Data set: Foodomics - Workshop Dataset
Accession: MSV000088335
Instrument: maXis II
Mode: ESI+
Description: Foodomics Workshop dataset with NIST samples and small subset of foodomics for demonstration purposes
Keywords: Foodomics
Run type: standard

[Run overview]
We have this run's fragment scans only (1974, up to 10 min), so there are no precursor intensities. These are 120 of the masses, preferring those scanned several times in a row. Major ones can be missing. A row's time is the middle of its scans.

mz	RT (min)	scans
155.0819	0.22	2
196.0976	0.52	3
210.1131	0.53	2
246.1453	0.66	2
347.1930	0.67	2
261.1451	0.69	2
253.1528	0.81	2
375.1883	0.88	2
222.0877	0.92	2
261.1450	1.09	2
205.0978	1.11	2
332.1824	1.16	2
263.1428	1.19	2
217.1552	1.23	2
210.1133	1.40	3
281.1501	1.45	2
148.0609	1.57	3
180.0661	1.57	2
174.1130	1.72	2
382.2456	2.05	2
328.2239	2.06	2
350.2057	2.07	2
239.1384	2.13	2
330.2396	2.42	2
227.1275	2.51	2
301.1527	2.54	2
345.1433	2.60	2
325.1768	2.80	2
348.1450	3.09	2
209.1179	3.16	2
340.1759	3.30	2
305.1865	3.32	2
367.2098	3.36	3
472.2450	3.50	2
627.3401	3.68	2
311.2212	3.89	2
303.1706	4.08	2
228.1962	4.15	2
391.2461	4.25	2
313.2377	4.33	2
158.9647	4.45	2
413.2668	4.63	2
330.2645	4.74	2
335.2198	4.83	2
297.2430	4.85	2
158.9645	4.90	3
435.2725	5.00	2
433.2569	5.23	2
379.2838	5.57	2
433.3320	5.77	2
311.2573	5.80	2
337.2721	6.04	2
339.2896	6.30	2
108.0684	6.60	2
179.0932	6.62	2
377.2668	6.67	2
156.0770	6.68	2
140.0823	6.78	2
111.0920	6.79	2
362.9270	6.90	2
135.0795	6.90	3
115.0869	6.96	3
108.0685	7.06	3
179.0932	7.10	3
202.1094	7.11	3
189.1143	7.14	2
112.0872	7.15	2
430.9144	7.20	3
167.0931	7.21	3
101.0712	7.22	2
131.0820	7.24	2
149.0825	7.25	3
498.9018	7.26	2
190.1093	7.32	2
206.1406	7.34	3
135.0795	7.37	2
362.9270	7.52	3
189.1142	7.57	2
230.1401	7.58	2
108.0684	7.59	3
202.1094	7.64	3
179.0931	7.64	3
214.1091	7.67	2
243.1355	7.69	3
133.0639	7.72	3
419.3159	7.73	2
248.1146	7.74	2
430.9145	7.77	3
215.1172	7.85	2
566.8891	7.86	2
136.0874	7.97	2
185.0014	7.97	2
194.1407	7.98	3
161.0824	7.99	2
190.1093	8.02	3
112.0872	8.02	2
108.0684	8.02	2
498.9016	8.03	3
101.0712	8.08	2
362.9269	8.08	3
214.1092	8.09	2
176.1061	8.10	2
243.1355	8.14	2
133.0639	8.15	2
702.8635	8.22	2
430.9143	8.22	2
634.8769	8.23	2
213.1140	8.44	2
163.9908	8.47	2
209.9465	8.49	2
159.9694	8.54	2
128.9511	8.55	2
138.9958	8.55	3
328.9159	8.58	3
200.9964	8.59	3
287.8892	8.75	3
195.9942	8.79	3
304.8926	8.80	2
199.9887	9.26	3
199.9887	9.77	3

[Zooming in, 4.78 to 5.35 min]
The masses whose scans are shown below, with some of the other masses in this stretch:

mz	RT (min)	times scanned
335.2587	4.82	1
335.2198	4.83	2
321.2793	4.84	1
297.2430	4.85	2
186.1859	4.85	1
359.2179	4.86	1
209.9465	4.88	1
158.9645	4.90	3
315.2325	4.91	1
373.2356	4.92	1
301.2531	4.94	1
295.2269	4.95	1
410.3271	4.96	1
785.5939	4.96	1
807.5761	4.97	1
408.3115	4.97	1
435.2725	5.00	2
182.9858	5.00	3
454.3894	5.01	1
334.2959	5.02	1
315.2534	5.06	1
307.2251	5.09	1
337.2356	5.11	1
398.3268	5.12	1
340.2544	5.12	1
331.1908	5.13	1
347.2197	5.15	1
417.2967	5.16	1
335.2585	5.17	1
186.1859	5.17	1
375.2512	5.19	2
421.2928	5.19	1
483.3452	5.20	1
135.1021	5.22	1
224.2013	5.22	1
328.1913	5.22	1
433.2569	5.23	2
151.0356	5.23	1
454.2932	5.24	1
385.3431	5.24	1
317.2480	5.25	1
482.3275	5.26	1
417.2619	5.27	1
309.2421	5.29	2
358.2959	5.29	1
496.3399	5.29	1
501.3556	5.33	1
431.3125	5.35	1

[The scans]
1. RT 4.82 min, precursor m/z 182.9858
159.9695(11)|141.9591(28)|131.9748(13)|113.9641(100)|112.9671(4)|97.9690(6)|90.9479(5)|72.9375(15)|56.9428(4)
Reads as inorganic or metal-containing ion.

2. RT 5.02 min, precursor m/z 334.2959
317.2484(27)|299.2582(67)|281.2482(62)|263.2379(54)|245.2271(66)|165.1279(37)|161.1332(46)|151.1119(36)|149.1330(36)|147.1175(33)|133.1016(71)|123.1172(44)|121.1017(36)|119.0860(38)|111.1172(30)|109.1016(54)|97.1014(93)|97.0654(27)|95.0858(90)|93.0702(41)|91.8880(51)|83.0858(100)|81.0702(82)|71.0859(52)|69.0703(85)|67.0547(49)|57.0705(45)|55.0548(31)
[M+NH4]+ of C18H36O4; probably 9,10-Dihydroxystearic acid, CCCCCCCCC(O)C(O)CCCCCCCC(=O)O or a near isomer. Class: Fatty Acyls.
Structure candidates for C18H36O4 [M+NH4]+, most likely first: 9,10-Dihydroxystearic acid, CCCCCCCCC(O)C(O)CCCCCCCC(=O)O (0.47); 9,18-dihydroxyoctadecanoic acid, O=C(O)CCCCCCCC(O)CCCCCCCCCO (0.05); 10,11-dihydroxy stearic acid, CCCCCCCC(O)C(O)CCCCCCCCC(=O)O (0.04); 10,18-dihydroxyoctadecanoic acid, O=C(O)CCCCCCCCC(O)CCCCCCCCO (0.04); 8,10-dihydroxyoctadecanoic acid, CCCCCCCCC(O)CC(O)CCCCCCC(=O)O (0.03); other (0.37)
Annotated peaks: 55.0548: C4H7+; 57.0705: C4H9+; 67.0547: C5H7+; 69.0703: C5H9+; 71.0859: C5H11+; 81.0702: C6H9+; 83.0858: C6H11+; 93.0702: C7H9+; 95.0858: C7H11+; 97.0654: C6H9O+; 97.1014: C7H13+; 109.1016: C8H13+; 111.1172: C8H15+; 119.0860: C9H11+; 121.1017: C9H13+; 123.1172: C9H15+; 133.1016: C10H13+; 147.1175: C11H15+; 149.1330: C11H17+; 151.1119: C10H15O+; 161.1332: C12H17+; 165.1279: C11H17O+; 245.2271: C18H29+; 263.2379: C18H31O+; 281.2482: C18H33O2+ loss of 2 H2O + NH3; 299.2582: C18H35O3+ loss of H2O + NH3

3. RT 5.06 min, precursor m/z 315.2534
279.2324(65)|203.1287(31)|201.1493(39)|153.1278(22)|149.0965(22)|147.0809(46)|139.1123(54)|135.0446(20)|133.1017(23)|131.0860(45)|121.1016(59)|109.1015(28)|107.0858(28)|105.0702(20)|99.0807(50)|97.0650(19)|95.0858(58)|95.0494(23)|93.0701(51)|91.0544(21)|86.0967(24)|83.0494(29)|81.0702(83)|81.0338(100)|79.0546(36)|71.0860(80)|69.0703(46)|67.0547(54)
Losses from the precursor: 2 H2O to 279.2324. Low-mass fragments fit 153.1278 C10H17O+, 139.1123 C9H15O+, 109.1015 C8H13+, 107.0858 C8H11+, 105.0702 C8H9+, 99.0807 C6H11O+, 97.0650 C6H9O+, 95.0858 C7H11+, 95.0494 C6H7O+, 93.0701 C7H9+, 91.0544 C7H7+, 86.0967 C5H12N+, 83.0494 C5H7O+, 81.0702 C6H9+, 81.0338 C5H5O+, 79.0546 C6H7+, 71.0860 C5H11+, 69.0703 C5H9+, 67.0547 C5H7+. Possible markers: 91.0544 (benzyl or tropylium), 86.0967 (leucine or isoleucine immonium).

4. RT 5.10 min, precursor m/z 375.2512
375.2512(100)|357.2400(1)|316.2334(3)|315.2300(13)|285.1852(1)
Likely formula C21H36O4 ([M+Na]+, ion C21H36NaO4+).
Annotated peaks: 315.2300: C19H32NaO2+ loss of C2H4O2; 357.2400: C21H34NaO3+ loss of H2O; 375.2512: precursor

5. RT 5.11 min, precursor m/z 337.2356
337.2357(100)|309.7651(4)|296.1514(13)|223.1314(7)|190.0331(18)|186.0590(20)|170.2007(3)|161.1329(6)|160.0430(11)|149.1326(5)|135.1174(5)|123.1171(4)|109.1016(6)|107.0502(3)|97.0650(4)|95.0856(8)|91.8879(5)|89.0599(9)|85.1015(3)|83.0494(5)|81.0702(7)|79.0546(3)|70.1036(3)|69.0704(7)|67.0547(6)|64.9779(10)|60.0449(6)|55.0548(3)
The ion is C18H34NaO4+. Another ion of the same compound would help confirm this.

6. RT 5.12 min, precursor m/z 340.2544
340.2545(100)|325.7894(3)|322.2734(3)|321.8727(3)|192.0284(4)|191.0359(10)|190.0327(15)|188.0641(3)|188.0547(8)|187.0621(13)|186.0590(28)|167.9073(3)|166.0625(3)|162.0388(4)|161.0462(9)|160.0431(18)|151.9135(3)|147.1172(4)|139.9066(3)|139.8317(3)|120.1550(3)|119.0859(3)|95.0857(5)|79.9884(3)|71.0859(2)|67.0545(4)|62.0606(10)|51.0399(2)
Low-mass fragments fit 119.0859 C9H11+, 95.0857 C7H11+, 71.0859 C5H11+, 67.0545 C5H7+, 62.0606 C2H8NO+.

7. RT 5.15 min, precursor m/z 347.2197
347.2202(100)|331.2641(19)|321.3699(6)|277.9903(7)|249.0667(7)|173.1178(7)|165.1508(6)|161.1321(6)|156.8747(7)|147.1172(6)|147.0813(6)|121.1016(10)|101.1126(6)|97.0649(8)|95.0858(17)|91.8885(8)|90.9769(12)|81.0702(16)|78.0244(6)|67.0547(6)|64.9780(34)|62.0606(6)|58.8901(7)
Ion formula probably C19H32NaO4+. Another ion of the same compound would help confirm this.

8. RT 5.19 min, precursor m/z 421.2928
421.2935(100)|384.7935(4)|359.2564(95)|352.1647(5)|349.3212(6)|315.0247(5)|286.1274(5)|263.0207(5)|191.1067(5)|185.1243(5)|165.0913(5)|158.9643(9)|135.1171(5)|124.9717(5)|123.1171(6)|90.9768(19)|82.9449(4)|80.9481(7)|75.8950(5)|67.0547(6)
Low-mass fragments fit 123.1171 C9H15+, 67.0547 C5H7+. Candidate ion formulas, none certain: C20H41N2O7+, score 0.08.

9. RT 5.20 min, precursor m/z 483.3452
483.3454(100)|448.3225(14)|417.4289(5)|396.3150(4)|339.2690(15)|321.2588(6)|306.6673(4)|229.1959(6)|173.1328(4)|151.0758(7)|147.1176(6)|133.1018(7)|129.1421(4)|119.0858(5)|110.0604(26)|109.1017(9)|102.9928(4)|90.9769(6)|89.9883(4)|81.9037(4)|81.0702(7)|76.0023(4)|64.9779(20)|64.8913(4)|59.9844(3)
Ion formula probably C29H48NaO4+.

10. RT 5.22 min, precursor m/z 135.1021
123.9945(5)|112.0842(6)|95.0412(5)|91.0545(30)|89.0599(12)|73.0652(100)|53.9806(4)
Likely 2-(2-Ethoxyethoxy)ethanol, CCOCCOCCO (C6H14O3, [M+H]+). Class: Organooxygen compounds. A better scan would help confirm this.
Structure candidates for C6H14O3 [M+H]+, most likely first: 2-(2-Ethoxyethoxy)ethanol, CCOCCOCCO (0.78); other (0.22)
Annotated peaks: 73.0652: C4H9O+ (piece *CCOCC); 89.0599: C4H9O2+ loss of C2H6O

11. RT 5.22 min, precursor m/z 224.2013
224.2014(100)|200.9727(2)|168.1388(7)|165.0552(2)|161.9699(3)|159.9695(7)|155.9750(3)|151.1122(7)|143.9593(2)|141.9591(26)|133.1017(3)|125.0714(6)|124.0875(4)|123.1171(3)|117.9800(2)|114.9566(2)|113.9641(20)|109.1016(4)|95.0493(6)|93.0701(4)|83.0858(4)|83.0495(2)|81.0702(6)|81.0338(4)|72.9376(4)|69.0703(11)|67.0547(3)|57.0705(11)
The ion is C14H26NO+.

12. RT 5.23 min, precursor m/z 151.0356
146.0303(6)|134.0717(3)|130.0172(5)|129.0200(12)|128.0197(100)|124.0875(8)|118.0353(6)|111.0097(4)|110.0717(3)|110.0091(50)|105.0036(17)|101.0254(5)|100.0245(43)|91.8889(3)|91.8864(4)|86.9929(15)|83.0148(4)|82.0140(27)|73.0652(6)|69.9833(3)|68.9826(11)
Reads as magnesium adduct ion (MgC5H7N2O2+).

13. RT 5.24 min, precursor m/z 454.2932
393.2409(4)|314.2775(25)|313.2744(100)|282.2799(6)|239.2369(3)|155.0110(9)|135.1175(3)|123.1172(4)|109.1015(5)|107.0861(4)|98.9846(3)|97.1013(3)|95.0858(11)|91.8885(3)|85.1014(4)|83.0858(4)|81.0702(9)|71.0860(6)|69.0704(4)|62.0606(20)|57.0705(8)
LPE 16:0, C21H44NO7P, [M+H]+; lysophosphatidylethanolamine by its class-specific fragments.
Annotated peaks: 57.0705: C4H9+; 62.0606: C2H8NO+; 71.0860: C5H11+; 81.0702: C6H9+; 85.1014: C6H13+; 95.0858: C7H11+; 107.0861: C8H11+; 109.1015: C8H13+; 123.1172: C9H15+; 155.0110: C3H8O5P+; 282.2799: C18H36NO+ loss of C3H9O6P; 313.2744: C19H37O3+ loss of C2H8NO4P; 393.2409: C19H38O6P+ loss of C2H7NO

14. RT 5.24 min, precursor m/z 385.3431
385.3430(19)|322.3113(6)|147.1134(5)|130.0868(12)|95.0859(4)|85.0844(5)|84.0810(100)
Likely formula C22H44N2O3 ([M+H]+, ion C22H45N2O3+). Class: Carboxylic acids and derivatives.
Structure candidates for C22H44N2O3 [M+H]+, most likely first: 2-amino-6-(hexadecanoylamino)hexanoic acid, CCCCCCCCCCCCCCCC(=O)NCCCCC(N)C(=O)O (0.18); Lys-C16:0, CCCCCCCCCCCCCCCC(=O)NC(CCCCN)C(=O)O (0.12); other (0.70)
Annotated peaks: 84.0810: C5H10N+; 130.0868: C6H12NO2+; 147.1134: C6H15N2O2+; 322.3113: C21H40NO+ loss of CH5NO2; 385.3430: precursor

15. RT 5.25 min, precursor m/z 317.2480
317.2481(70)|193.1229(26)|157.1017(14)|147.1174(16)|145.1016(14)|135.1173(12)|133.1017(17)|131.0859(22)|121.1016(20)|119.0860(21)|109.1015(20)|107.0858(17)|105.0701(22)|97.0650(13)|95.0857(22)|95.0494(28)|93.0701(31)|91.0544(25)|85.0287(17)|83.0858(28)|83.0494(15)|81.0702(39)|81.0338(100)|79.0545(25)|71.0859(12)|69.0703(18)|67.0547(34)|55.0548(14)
The ion is C21H33O2+.
Annotated peaks: 55.0548: C4H7+; 67.0547: C5H7+; 69.0703: C5H9+; 71.0859: C5H11+; 79.0545: C6H7+; 81.0338: C5H5O+; 81.0702: C6H9+; 83.0494: C5H7O+; 83.0858: C6H11+; 85.0287: C4H5O2+; 91.0544: C7H7+; 93.0701: C7H9+; 95.0494: C6H7O+; 95.0857: C7H11+; 97.0650: C6H9O+; 105.0701: C8H9+; 107.0858: C8H11+; 109.1015: C8H13+; 119.0860: C9H11+ loss of C12H22O2; 121.1016: C9H13+ loss of C12H20O2; 131.0859: C10H11+ loss of C11H22O2; 133.1017: C10H13+ loss of C11H20O2; 135.1173: C10H15+ loss of C11H18O2; 145.1016: C11H13+ loss of C10H20O2; 147.1174: C11H15+ loss of C10H18O2; 157.1017: C12H13+ loss of C9H20O2; 193.1229: C12H17O2+ loss of C9H16; 317.2481: precursor

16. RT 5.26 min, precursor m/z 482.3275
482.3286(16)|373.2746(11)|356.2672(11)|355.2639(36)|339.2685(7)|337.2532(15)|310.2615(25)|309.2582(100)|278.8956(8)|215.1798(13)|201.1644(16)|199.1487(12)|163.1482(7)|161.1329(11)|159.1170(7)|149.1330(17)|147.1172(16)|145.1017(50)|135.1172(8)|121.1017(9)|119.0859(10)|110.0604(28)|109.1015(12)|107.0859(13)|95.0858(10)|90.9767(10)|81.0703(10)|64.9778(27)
Likely formula C30H43NO4 ([M+H]+, ion C30H44NO4+). Class: Steroids and steroid derivatives.
Structure candidates for C30H43NO4 [M+H]+, most likely first: CC(CCC(=O)Nc1ccccc1O)C1CCC2C3CCC4CC(O)CCC4(C)C3CC(=O)C12C (in silico) (0.07); CC(CCC(=O)Nc1ccc(O)cc1)C1CCC2C3CCC4CC(O)CCC4(C)C3CC(=O)C12C (in silico) (0.06); other (0.87)
Annotated peaks: 81.0703: C6H9+; 95.0858: C7H11+; 107.0859: C8H11+; 109.1015: C8H13+; 110.0604: C6H8NO+; 119.0859: C9H11+; 121.1017: C9H13+; 135.1172: C10H15+; 145.1017: C11H13+; 147.1172: C11H15+; 149.1330: C11H17+; 159.1170: C12H15+; 161.1329: C12H17+; 163.1482: C12H19+; 199.1487: C15H19+; 201.1644: C15H21+; 215.1798: C16H23+; 309.2582: C23H33+ loss of C7H11NO4; 337.2532: C24H33O+ loss of C6H11NO3; 339.2685: C24H35O+ loss of C6H9NO3; 355.2639: C24H35O2+ loss of C6H9NO2; 373.2746: C24H37O3+ loss of C6H7NO; 482.3286: precursor

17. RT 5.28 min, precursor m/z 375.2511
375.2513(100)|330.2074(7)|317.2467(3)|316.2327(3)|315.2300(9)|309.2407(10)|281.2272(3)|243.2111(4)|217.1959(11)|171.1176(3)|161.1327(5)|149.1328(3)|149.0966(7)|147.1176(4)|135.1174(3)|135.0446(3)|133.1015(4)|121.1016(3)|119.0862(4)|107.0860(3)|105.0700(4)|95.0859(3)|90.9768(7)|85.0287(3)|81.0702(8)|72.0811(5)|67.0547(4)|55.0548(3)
Likely formula C21H36O4 ([M+Na]+, ion C21H36NaO4+). A better scan would help confirm this.
Annotated peaks: 55.0548: C4H7+; 67.0547: C5H7+; 81.0702: C6H9+; 85.0287: C4H5O2+; 95.0859: C7H11+; 105.0700: C8H9+; 107.0860: C8H11+; 119.0862: C9H11+; 121.1016: C9H13+; 133.1015: C10H13+; 135.0446: C8H7O2+; 135.1174: C10H15+; 147.1176: C11H15+; 149.0966: C10H13O+; 149.1328: C11H17+; 161.1327: C12H17+; 171.1176: C13H15+; 217.1959: C16H25+ loss of C5H11NaO4; 243.2111: C18H27+; 281.2272: C21H29+; 309.2407: C17H34NaO3+ loss of C4H2O; 315.2300: C19H32NaO2+ loss of C2H4O2; 317.2467: C19H34NaO2+ loss of C2H2O2; 375.2513: precursor

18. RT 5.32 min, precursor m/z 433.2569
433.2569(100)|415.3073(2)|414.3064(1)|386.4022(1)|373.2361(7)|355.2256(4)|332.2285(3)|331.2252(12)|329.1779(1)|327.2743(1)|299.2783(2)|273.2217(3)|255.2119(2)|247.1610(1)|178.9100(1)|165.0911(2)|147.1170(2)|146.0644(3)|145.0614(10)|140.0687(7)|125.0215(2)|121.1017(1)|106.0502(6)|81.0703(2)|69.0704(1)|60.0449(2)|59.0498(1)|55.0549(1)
Ion formula probably C23H38NaO6+. A better scan would help confirm this.

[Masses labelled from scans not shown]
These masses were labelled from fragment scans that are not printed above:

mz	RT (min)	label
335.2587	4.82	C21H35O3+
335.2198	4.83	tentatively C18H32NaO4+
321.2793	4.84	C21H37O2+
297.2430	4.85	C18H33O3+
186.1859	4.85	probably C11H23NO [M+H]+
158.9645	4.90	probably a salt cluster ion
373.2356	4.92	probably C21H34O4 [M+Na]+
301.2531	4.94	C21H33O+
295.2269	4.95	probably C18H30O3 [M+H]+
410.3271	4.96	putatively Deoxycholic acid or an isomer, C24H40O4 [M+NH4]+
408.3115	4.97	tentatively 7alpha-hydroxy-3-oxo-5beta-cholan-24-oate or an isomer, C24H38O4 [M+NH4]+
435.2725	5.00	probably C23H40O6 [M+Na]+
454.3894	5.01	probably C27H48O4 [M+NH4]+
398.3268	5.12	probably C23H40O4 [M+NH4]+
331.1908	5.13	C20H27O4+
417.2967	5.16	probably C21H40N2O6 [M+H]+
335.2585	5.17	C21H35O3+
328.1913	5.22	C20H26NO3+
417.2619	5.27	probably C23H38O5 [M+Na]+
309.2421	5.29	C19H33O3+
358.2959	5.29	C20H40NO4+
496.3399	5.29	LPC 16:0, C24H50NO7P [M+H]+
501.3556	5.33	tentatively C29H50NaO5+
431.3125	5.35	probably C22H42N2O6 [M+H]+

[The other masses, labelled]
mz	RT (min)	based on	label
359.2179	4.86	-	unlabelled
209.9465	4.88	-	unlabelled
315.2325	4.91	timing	probably [M+H-2H2O]+ of the molecule that gives 373.2356 (C21H34O4)
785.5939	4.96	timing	probably [2M+H]+ of the molecule that gives 410.3271 (putatively Deoxycholic acid or an isomer)
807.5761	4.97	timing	probably [2M+Na]+ of the molecule that gives 410.3271 (putatively Deoxycholic acid or an isomer)
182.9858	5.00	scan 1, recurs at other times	probably an inorganic or metal-containing ion (perhaps background, or a peak's tail)
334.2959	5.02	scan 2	likely 9,10-Dihydroxystearic acid or an isomer, C18H36O4 [M+NH4]+
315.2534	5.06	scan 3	unlabelled
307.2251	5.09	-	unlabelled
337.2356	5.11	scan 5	probably C18H34NaO4+
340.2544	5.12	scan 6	unlabelled
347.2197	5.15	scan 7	tentatively C19H32NaO4+
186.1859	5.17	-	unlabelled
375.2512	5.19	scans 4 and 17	probably C21H36O4 [M+Na]+
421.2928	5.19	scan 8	unlabelled
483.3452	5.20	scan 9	tentatively C29H48NaO4+
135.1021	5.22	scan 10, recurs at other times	likely 2-(2-Ethoxyethoxy)ethanol, C6H14O3 [M+H]+, usually a lab contaminant (perhaps background, or a peak's tail)
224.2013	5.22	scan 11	probably C14H26NO+
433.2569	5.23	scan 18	tentatively C23H38NaO6+
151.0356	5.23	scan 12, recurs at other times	probably a magnesium adduct ion (perhaps background, or a peak's tail)
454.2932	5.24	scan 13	LPE 16:0, C21H44NO7P [M+H]+
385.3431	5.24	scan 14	probably C22H44N2O3 [M+H]+
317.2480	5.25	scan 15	C21H33O2+
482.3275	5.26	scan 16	probably C30H43NO4 [M+H]+

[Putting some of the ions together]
- At 4.92 min, 2 masses probably come from one molecule, C21H34O4: 373.2356 [M+Na]+ and 315.2325 [M+H-2H2O]+.
- At 4.96 min, 3 masses probably come from one molecule, putatively Deoxycholic acid or an isomer (C24H40O4): 410.3271 [M+NH4]+, 785.5939 [2M+H]+ and 807.5761 [2M+Na]+.